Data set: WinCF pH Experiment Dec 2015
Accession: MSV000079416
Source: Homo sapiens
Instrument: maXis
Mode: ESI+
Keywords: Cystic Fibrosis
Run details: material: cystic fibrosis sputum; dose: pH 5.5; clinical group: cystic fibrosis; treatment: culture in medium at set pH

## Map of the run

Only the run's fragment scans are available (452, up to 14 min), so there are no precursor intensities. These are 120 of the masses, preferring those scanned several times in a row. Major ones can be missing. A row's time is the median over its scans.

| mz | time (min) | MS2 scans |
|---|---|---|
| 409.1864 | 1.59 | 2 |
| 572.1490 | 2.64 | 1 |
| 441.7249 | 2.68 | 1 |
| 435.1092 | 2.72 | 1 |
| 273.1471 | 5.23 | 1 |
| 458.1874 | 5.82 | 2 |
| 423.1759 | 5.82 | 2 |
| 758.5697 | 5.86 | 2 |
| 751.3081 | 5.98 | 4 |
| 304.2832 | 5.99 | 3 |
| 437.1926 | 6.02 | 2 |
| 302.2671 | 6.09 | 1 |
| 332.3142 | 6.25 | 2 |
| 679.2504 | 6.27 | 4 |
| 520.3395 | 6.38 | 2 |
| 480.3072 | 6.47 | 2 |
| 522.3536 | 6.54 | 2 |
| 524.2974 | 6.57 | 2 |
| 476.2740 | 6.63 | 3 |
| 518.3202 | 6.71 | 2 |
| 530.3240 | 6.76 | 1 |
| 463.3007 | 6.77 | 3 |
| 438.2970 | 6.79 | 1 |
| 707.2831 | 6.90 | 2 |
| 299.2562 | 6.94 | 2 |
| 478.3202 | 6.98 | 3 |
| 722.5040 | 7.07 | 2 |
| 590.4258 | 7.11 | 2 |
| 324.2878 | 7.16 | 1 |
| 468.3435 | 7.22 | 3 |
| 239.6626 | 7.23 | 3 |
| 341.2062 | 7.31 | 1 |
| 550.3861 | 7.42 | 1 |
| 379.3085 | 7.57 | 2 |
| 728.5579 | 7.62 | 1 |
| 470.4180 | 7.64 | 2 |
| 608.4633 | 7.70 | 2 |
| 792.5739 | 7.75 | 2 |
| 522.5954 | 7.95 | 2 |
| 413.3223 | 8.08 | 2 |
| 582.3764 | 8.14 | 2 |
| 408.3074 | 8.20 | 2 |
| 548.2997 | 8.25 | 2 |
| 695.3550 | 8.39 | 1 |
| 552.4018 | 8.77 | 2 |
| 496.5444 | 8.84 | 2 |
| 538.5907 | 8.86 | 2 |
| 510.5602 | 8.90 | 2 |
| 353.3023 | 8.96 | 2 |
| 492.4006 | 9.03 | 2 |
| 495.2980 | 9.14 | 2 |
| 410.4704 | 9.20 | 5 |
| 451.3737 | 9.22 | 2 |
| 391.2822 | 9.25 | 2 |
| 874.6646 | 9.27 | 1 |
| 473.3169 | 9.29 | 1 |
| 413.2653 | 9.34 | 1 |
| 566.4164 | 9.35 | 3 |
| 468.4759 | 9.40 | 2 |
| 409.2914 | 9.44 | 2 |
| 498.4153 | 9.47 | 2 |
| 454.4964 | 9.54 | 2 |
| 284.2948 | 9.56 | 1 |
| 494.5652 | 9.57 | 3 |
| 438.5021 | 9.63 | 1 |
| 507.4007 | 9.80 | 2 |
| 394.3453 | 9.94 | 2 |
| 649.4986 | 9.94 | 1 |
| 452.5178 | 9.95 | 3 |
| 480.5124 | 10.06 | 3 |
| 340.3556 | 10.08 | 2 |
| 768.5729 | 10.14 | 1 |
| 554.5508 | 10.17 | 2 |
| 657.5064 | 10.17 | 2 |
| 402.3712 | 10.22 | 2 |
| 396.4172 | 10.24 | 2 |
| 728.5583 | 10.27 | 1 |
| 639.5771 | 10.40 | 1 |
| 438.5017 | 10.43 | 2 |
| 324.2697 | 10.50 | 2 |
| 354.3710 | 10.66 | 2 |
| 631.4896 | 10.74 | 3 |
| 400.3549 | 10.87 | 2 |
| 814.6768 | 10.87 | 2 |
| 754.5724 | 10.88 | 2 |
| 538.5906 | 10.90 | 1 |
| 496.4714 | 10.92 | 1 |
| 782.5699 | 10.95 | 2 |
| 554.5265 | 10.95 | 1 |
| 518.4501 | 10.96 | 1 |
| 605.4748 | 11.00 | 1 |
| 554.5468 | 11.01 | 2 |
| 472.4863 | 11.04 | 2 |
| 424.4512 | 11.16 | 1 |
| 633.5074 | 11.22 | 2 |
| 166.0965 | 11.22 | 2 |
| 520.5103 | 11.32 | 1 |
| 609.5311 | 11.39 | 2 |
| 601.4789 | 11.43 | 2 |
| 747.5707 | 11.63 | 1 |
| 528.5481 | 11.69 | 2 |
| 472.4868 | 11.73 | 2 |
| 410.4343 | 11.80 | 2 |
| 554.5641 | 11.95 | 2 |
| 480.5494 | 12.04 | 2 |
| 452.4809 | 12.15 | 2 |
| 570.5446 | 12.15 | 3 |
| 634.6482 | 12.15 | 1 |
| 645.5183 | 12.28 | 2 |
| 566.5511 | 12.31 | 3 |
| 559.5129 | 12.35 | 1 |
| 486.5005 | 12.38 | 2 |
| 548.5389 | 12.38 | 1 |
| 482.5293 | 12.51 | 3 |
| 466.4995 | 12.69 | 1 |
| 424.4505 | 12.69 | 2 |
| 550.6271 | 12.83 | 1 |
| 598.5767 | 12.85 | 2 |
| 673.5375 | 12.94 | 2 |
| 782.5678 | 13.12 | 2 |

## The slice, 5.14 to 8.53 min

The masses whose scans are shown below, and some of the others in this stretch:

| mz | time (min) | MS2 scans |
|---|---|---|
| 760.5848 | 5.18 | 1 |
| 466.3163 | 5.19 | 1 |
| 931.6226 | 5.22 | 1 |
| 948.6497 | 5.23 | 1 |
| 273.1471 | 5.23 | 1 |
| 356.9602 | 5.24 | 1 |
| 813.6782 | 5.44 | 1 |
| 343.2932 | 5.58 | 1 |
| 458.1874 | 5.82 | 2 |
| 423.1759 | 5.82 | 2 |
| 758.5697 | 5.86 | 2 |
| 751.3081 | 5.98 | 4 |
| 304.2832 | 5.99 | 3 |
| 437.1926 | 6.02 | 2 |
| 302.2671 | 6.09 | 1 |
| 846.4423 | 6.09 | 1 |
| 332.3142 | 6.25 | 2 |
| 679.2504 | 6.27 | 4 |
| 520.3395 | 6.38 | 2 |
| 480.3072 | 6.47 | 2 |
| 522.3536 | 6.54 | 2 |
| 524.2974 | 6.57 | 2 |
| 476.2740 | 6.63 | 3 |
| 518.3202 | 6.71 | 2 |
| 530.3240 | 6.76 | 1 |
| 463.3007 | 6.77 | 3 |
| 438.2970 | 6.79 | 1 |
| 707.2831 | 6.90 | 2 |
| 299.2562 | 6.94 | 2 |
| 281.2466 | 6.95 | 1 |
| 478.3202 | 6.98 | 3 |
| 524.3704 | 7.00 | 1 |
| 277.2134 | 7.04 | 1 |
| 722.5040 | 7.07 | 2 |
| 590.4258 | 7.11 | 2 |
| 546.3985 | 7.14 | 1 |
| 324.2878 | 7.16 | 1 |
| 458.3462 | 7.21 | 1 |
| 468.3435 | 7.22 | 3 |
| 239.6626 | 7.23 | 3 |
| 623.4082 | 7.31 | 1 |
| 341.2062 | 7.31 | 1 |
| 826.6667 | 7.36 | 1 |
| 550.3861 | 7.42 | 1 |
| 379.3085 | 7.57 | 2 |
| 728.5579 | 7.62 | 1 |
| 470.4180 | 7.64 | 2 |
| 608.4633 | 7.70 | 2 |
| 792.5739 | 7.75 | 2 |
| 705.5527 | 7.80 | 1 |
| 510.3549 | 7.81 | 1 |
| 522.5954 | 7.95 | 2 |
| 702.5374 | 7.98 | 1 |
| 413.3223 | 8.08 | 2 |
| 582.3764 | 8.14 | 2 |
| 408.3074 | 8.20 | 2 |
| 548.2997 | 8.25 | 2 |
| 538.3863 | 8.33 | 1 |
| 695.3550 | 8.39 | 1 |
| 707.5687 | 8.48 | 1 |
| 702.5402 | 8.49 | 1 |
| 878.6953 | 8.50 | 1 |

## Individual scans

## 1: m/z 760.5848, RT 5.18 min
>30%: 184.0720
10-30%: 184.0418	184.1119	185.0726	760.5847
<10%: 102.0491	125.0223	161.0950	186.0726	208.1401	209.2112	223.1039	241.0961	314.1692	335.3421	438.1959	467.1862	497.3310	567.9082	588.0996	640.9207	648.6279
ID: Tentative composition C42H83NO8P+. A better scan would help confirm this. Estimated probability 0.69.
Peaks: 125.0223 C6H5O3+; 161.0950 C11H13O+; 184.0720 C5H15NO4P+; 184.1119 C13H14N+; 241.0961 C12H18O3P+; 760.5847 C42H83NO8P+ precursor

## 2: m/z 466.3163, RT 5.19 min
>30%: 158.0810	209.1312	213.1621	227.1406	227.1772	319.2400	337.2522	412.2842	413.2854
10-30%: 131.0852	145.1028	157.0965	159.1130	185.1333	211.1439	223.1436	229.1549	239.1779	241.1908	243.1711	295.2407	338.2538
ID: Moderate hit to glycocholic acid, C12CCC(C(C)CCC(=O)NCC(=O)O)C1(C)C(O)CC1C2C(O)CC2CC(O)CCC21C; C26H43NO6 as [M+H]+. The formula is firmer than the structure.
Peaks: 131.0852 C10H11+; 158.0810 C7H12NO3+; 209.1312 C16H17+; 213.1621 C16H21+; 227.1406 C16H19O+; 227.1772 C17H23+; 239.1779 C18H23+; 319.2400 C24H31+; 337.2522 C24H33O+; 412.2842 C26H38NO3+ (loss of 3 H2O); 413.2854 C23H41O6+ (loss of C3H3N)

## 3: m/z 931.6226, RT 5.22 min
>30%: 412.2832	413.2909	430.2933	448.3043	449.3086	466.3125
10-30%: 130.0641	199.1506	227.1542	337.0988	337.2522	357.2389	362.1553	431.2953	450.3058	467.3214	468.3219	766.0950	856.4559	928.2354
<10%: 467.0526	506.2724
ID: Appears at about the same time as scan 2, and the two masses fit one molecule, C26H43NO6, as [M+H]+ there and [2M+H]+ here. That would make the ion C52H87N2O12+.
Peaks: 130.0641 C9H8N+; 227.1542 C15H19N2+; 337.2522 C24H33O+; 362.1553 C16H26O9+•; 412.2832 C26H38NO3+; 430.2933 C26H40NO4+; 448.3043 C26H42NO5+; 449.3086 C23H45O8+; 450.3058 C22H44NO8+; 466.3125 C26H44NO6+; 467.3214 C23H47O9+; 506.2724 C27H40NO8+

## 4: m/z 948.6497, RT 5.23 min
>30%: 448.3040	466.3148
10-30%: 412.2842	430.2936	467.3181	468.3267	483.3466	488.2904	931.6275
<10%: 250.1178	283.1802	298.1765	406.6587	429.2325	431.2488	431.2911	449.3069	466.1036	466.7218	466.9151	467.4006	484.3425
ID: Comes out with scan 2, and the two masses fit one molecule, C26H43NO6, as [M+H]+ there and [2M+NH4]+ here. So this ion is probably C52H90N3O12+.
Peaks: 250.1178 C12H16N3O3+; 283.1802 C18H23N2O+; 412.2842 C26H38NO3+; 430.2936 C26H40NO4+; 448.3040 C26H42NO5+; 466.3148 C26H44NO6+; 467.4006 C31H51N2O+; 483.3466 C31H47O4+; 484.3425 C30H46NO4+; 931.6275 C52H87N2O12+ (loss of NH3)

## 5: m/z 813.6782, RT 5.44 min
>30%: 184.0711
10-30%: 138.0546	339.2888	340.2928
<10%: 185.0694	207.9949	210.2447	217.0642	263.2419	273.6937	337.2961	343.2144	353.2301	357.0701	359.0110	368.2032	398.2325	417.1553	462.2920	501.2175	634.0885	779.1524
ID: sphingomyelin; SM 42:2;O2; C47H93N2O6P; [M+H]+. Sum composition; the individual chains are not resolved.
Peaks: 138.0546 C7H8NO2+; 185.0694 C11H9N2O+

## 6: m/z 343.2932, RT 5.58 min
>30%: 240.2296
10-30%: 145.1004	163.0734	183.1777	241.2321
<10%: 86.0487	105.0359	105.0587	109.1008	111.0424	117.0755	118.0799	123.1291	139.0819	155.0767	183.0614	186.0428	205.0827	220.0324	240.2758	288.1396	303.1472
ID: Composition C19H39N2O3+; not identified further. Estimated probability 0.98. Likely class: Carboxylic acids and derivatives.
Peaks: 109.1008 C8H13+; 145.1004 C11H13+; 240.2296 C15H30NO+

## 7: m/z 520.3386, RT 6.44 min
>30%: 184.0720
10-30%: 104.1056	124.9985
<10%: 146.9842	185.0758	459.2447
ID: Ion C26H51NO7P+, likely [M+H]+ of C26H50NO7P; structure open. Estimated probability 0.98.
Peaks: 104.1056 C5H14NO+; 124.9985 C2H6O4P+; 146.9842 C4H4O4P+; 184.0720 C5H15NO4P+

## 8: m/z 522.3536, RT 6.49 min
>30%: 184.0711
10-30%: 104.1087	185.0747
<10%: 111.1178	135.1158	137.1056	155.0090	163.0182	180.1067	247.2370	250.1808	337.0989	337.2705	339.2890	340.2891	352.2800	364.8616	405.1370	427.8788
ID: Composition C26H53NO7P+; not identified further. Estimated probability 0.99. Likely class: Glycerophospholipids.
Peaks: 135.1158 C10H15+; 155.0090 C3H8O5P+; 250.1808 C15H24NO2+; 337.2705 C21H37O3+; 339.2890 C21H39O3+

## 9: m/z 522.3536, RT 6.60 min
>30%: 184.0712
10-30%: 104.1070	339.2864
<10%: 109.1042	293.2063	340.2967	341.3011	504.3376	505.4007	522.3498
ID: [M+H]+ of LPC 18:1, C26H52NO7P (rule-based lipid annotation).
Peaks: 104.1070 C5H14NO+; 339.2864 C21H39O3+; 340.2967 C24H38N+; 522.3498 C26H53NO7P+ precursor

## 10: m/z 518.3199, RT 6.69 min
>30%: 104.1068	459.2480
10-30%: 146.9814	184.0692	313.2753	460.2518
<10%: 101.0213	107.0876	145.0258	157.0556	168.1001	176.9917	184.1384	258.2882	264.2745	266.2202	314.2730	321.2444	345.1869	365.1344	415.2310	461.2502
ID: Lipid LPC 16:0 (C24H50NO7P, [M+Na]+); chains and positions are not fixed. Estimated probability 0.91.
Peaks: 101.0213 C2H6NaO3+; 104.1068 C5H14NO+; 146.9814 C2H5NaO4P+; 168.1001 C9H14NO2+; 176.9917 C3H7NaO5P+; 313.2753 C22H35N+•; 459.2480 C21H41NaO7P+ (loss of C3H9N)

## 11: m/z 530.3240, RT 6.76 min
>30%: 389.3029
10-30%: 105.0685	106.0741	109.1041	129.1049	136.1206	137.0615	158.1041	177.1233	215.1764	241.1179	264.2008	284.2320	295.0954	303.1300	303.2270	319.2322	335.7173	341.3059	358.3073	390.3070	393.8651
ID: [M+H]+ of LPE 22:4, C27H48NO7P (rule-based lipid annotation).
Peaks: 105.0685 C8H9+; 241.1179 C9H22O5P+; 358.3073 C24H40NO+; 389.3029 C25H41O3+

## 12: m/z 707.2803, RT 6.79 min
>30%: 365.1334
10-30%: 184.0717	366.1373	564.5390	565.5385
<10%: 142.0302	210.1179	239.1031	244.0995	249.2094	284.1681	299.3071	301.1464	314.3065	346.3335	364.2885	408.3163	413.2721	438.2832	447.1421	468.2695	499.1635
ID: Tentative composition C40H44NaO10+. This ion alone may not settle the call. Estimated probability 0.60.
Peaks: 239.1031 C14H16NaO2+; 301.1464 C11H25O9+

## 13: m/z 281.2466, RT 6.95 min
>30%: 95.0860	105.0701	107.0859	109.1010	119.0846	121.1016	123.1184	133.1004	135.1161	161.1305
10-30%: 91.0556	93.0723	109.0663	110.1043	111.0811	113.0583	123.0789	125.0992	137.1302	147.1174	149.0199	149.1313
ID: Composition C18H33O2+; not identified further. Estimated probability 0.99.
Peaks: 95.0860 C7H11+; 105.0701 C8H9+; 107.0859 C8H11+; 109.1010 C8H13+; 111.0811 C7H11O+; 113.0583 C6H9O2+; 119.0846 C9H11+; 121.1016 C9H13+; 123.0789 C8H11O+; 133.1004 C10H13+; 135.1161 C10H15+; 147.1174 C11H15+; 149.1313 C11H17+

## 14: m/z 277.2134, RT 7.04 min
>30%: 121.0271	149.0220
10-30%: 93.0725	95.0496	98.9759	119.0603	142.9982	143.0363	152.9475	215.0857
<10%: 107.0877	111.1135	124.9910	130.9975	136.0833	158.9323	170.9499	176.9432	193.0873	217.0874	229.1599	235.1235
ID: Tentative composition C18H29O2+. A better scan would help confirm this. Some main peaks are unassigned, so the spectrum may be mixed.

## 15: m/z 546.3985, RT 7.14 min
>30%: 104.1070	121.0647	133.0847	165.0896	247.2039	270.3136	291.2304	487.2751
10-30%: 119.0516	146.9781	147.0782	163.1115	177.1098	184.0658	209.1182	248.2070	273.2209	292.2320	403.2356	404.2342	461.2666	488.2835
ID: Composition C29H56NO8+; not identified further. Estimated probability 0.95.
Peaks: 121.0647 C8H9O+; 163.1115 C11H15O+; 165.0896 C10H13O2+; 209.1182 C15H15N+•; 247.2039 C17H27O+; 270.3136 C18H40N+; 273.2209 C19H29O+; 291.2304 C19H31O2+

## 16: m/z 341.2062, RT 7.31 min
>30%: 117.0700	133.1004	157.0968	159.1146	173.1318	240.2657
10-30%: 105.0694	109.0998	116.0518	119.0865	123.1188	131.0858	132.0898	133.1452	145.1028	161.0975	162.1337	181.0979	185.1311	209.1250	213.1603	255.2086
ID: Tentative composition C20H30NaO3+. Estimated probability 0.71.
Peaks: 105.0694 C8H9+; 109.0998 C8H13+; 117.0700 C9H9+; 131.0858 C10H11+; 133.1004 C10H13+; 173.1318 C13H17+; 185.1311 C14H17+

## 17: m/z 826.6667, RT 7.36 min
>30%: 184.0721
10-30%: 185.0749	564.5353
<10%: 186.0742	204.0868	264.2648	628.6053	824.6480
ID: [M+H]+ of PC O-40:3, C48H92NO7P (rule-based lipid annotation). Only the total of carbons and double bonds is known.
Peaks: 184.0721 C5H15NO4P+; 564.5353 C36H70NO3+

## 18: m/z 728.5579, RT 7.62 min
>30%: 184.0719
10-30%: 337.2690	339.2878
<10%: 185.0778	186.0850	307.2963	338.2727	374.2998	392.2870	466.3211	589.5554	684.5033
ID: Composition C41H79NO7P+; not identified further. Estimated probability 0.94.
Peaks: 184.0719 C5H15NO4P+; 307.2963 C21H39O+; 339.2878 C21H39O3+; 589.5554 C39H73O3+

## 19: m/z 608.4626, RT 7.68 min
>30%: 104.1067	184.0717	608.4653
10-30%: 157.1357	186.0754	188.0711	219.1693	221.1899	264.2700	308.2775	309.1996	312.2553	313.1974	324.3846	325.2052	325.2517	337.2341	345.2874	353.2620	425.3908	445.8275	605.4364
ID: LPC 24:0, C32H66NO7P, [M+H]+; lysophosphatidylcholine by its class-specific fragments. The spectrum gives chain length, not branching or attachment site.
Peaks: 104.1067 C5H14NO+; 184.0717 C5H15NO4P+; 188.0711 C11H10NO2+; 221.1899 C15H25O+; 325.2517 C23H33O+; 608.4653 C32H67NO7P+ precursor

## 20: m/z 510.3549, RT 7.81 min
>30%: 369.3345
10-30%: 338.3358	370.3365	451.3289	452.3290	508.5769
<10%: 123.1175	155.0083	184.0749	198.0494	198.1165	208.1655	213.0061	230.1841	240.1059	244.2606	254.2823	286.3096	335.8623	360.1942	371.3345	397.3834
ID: Level 3: LPE 20:0 | C25H52NO7P | [M+H]+. Branching and the place of the chain on the backbone are not determined.
Peaks: 123.1175 C9H15+; 254.2823 C17H36N+; 286.3096 C18H40NO+; 369.3345 C23H45O3+

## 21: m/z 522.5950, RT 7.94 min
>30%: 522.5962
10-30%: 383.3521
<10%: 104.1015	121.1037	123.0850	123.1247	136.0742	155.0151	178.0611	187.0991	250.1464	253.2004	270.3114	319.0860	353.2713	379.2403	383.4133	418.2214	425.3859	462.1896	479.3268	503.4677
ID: Tentative composition C36H76N+.

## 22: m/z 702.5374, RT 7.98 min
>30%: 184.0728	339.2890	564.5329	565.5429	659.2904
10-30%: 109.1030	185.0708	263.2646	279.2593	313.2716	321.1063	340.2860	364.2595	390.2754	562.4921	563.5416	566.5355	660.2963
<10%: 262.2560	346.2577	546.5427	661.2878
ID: Tentative composition C39H77NO7P+. Estimated probability 0.75. Likely class: Glycerophospholipids.
Peaks: 184.0728 C5H15NO4P+; 313.2716 C19H37O3+; 321.1063 C13H22O7P+; 339.2890 C21H39O3+; 390.2754 C20H41NO4P+; 562.4921 C32H69NO4P+; 563.5416 C37H71O3+; 564.5329 C36H70NO3+

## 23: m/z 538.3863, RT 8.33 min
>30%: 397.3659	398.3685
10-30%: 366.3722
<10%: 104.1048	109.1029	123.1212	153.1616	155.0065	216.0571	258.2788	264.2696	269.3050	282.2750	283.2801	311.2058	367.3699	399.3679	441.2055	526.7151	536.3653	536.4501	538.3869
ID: Fragments are those of a lysophosphatidylethanolamine. Mass fits LPE 22:0, C27H56NO7P, as [M+H]+. Branching and the place of the chain on the backbone are not determined.
Peaks: 258.2788 C16H36NO+; 366.3722 C24H48NO+; 397.3659 C25H49O3+; 538.3869 C27H57NO7P+ precursor

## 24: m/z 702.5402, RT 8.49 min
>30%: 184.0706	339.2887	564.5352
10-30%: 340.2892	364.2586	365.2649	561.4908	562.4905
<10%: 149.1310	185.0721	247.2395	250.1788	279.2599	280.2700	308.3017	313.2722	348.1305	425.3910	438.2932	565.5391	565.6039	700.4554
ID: Composition C39H77NO7P+; not identified further. Estimated probability 0.98. Likely class: Glycerophospholipids.
Peaks: 149.1310 C11H17+; 247.2395 C18H31+; 250.1788 C15H24NO2+; 313.2722 C19H37O3+; 339.2887 C21H39O3+; 364.2586 C18H39NO4P+; 438.2932 C21H45NO6P+; 562.4905 C32H69NO4P+; 564.5352 C36H70NO3+

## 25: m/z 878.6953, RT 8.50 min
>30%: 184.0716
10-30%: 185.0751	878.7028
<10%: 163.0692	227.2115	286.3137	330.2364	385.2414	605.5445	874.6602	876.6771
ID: ether phosphatidylcholine; PC O-44:5; C52H96NO7P; [M+H]+.
Peaks: 184.0716 C5H15NO4P+; 605.5445 C39H73O4+; 878.7028 C52H97NO7P+ precursor

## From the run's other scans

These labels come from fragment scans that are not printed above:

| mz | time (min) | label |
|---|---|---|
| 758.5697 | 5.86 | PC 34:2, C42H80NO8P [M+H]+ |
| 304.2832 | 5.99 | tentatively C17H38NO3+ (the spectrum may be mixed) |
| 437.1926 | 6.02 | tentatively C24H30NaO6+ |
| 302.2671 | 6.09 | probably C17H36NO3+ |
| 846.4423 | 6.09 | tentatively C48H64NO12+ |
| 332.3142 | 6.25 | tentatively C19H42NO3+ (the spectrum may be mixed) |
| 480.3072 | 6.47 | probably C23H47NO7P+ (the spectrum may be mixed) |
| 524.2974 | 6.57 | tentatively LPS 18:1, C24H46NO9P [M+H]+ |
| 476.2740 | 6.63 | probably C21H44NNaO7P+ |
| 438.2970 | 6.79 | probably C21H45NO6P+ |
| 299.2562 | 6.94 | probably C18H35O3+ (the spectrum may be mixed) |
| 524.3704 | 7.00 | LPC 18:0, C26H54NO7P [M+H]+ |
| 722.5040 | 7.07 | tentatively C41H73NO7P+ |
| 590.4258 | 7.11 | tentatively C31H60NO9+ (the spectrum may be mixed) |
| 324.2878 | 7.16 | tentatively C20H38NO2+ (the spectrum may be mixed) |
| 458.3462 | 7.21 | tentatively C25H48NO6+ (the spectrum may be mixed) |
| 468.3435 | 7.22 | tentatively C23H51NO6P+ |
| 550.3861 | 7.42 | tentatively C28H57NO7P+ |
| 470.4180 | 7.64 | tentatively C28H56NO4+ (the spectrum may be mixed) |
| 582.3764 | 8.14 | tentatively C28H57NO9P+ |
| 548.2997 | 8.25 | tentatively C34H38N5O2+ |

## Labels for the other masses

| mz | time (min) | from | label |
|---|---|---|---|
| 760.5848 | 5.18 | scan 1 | tentatively C42H83NO8P+ |
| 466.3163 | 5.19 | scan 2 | tentatively glycocholic acid or an isomer, C26H43NO6 [M+H]+ |
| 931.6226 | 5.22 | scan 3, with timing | probably [2M+H]+ of the molecule that gives 466.3163 (tentatively glycocholic acid or an isomer) |
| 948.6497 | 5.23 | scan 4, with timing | probably [2M+NH4]+ of the molecule that gives 466.3163 (tentatively glycocholic acid or an isomer) |
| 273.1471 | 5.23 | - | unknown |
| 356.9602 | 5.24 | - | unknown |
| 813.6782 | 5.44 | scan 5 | SM 42:2;O2, C47H93N2O6P [M+H]+ |
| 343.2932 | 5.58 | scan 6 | C19H39N2O3+ |
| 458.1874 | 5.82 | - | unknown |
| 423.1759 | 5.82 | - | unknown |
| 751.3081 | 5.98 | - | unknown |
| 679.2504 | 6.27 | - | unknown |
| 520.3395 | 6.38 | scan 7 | probably C26H50NO7P [M+H]+ |
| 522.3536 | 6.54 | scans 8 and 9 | LPC 18:1, C26H52NO7P [M+H]+ |
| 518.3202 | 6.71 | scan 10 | LPC 16:0, C24H50NO7P [M+Na]+ |
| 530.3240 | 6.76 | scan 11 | LPE 22:4, C27H48NO7P [M+H]+ |
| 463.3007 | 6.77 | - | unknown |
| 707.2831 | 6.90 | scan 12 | tentatively C40H44NaO10+ |
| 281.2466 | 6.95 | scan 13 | C18H33O2+ |
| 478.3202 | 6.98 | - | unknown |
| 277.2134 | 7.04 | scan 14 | tentatively C18H29O2+ (the spectrum may be mixed) |
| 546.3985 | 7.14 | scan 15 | C29H56NO8+ |
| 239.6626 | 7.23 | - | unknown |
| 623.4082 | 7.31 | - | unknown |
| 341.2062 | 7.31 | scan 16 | tentatively C20H30NaO3+ |
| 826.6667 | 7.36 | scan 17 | PC O-40:3, C48H92NO7P [M+H]+ |
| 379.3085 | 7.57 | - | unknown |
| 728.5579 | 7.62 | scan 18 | C41H79NO7P+ |
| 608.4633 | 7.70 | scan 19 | LPC 24:0, C32H66NO7P [M+H]+ |
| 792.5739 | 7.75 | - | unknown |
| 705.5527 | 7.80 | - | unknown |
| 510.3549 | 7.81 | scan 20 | LPE 20:0, C25H52NO7P [M+H]+ |
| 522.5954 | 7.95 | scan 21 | tentatively C36H76N+ |
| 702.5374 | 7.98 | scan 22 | tentatively C39H77NO7P+ |
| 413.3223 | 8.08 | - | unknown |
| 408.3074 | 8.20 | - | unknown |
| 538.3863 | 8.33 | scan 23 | LPE 22:0, C27H56NO7P [M+H]+ |
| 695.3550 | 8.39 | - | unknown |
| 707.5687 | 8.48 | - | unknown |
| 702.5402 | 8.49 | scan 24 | C39H77NO7P+ |
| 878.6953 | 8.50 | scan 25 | PC O-44:5, C52H96NO7P [M+H]+ |

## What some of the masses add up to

- At 5.19 min, 3 masses probably come from one molecule, tentatively glycocholic acid or an isomer (C26H43NO6): 466.3163 [M+H]+, 931.6226 [2M+H]+ and 948.6497 [2M+NH4]+.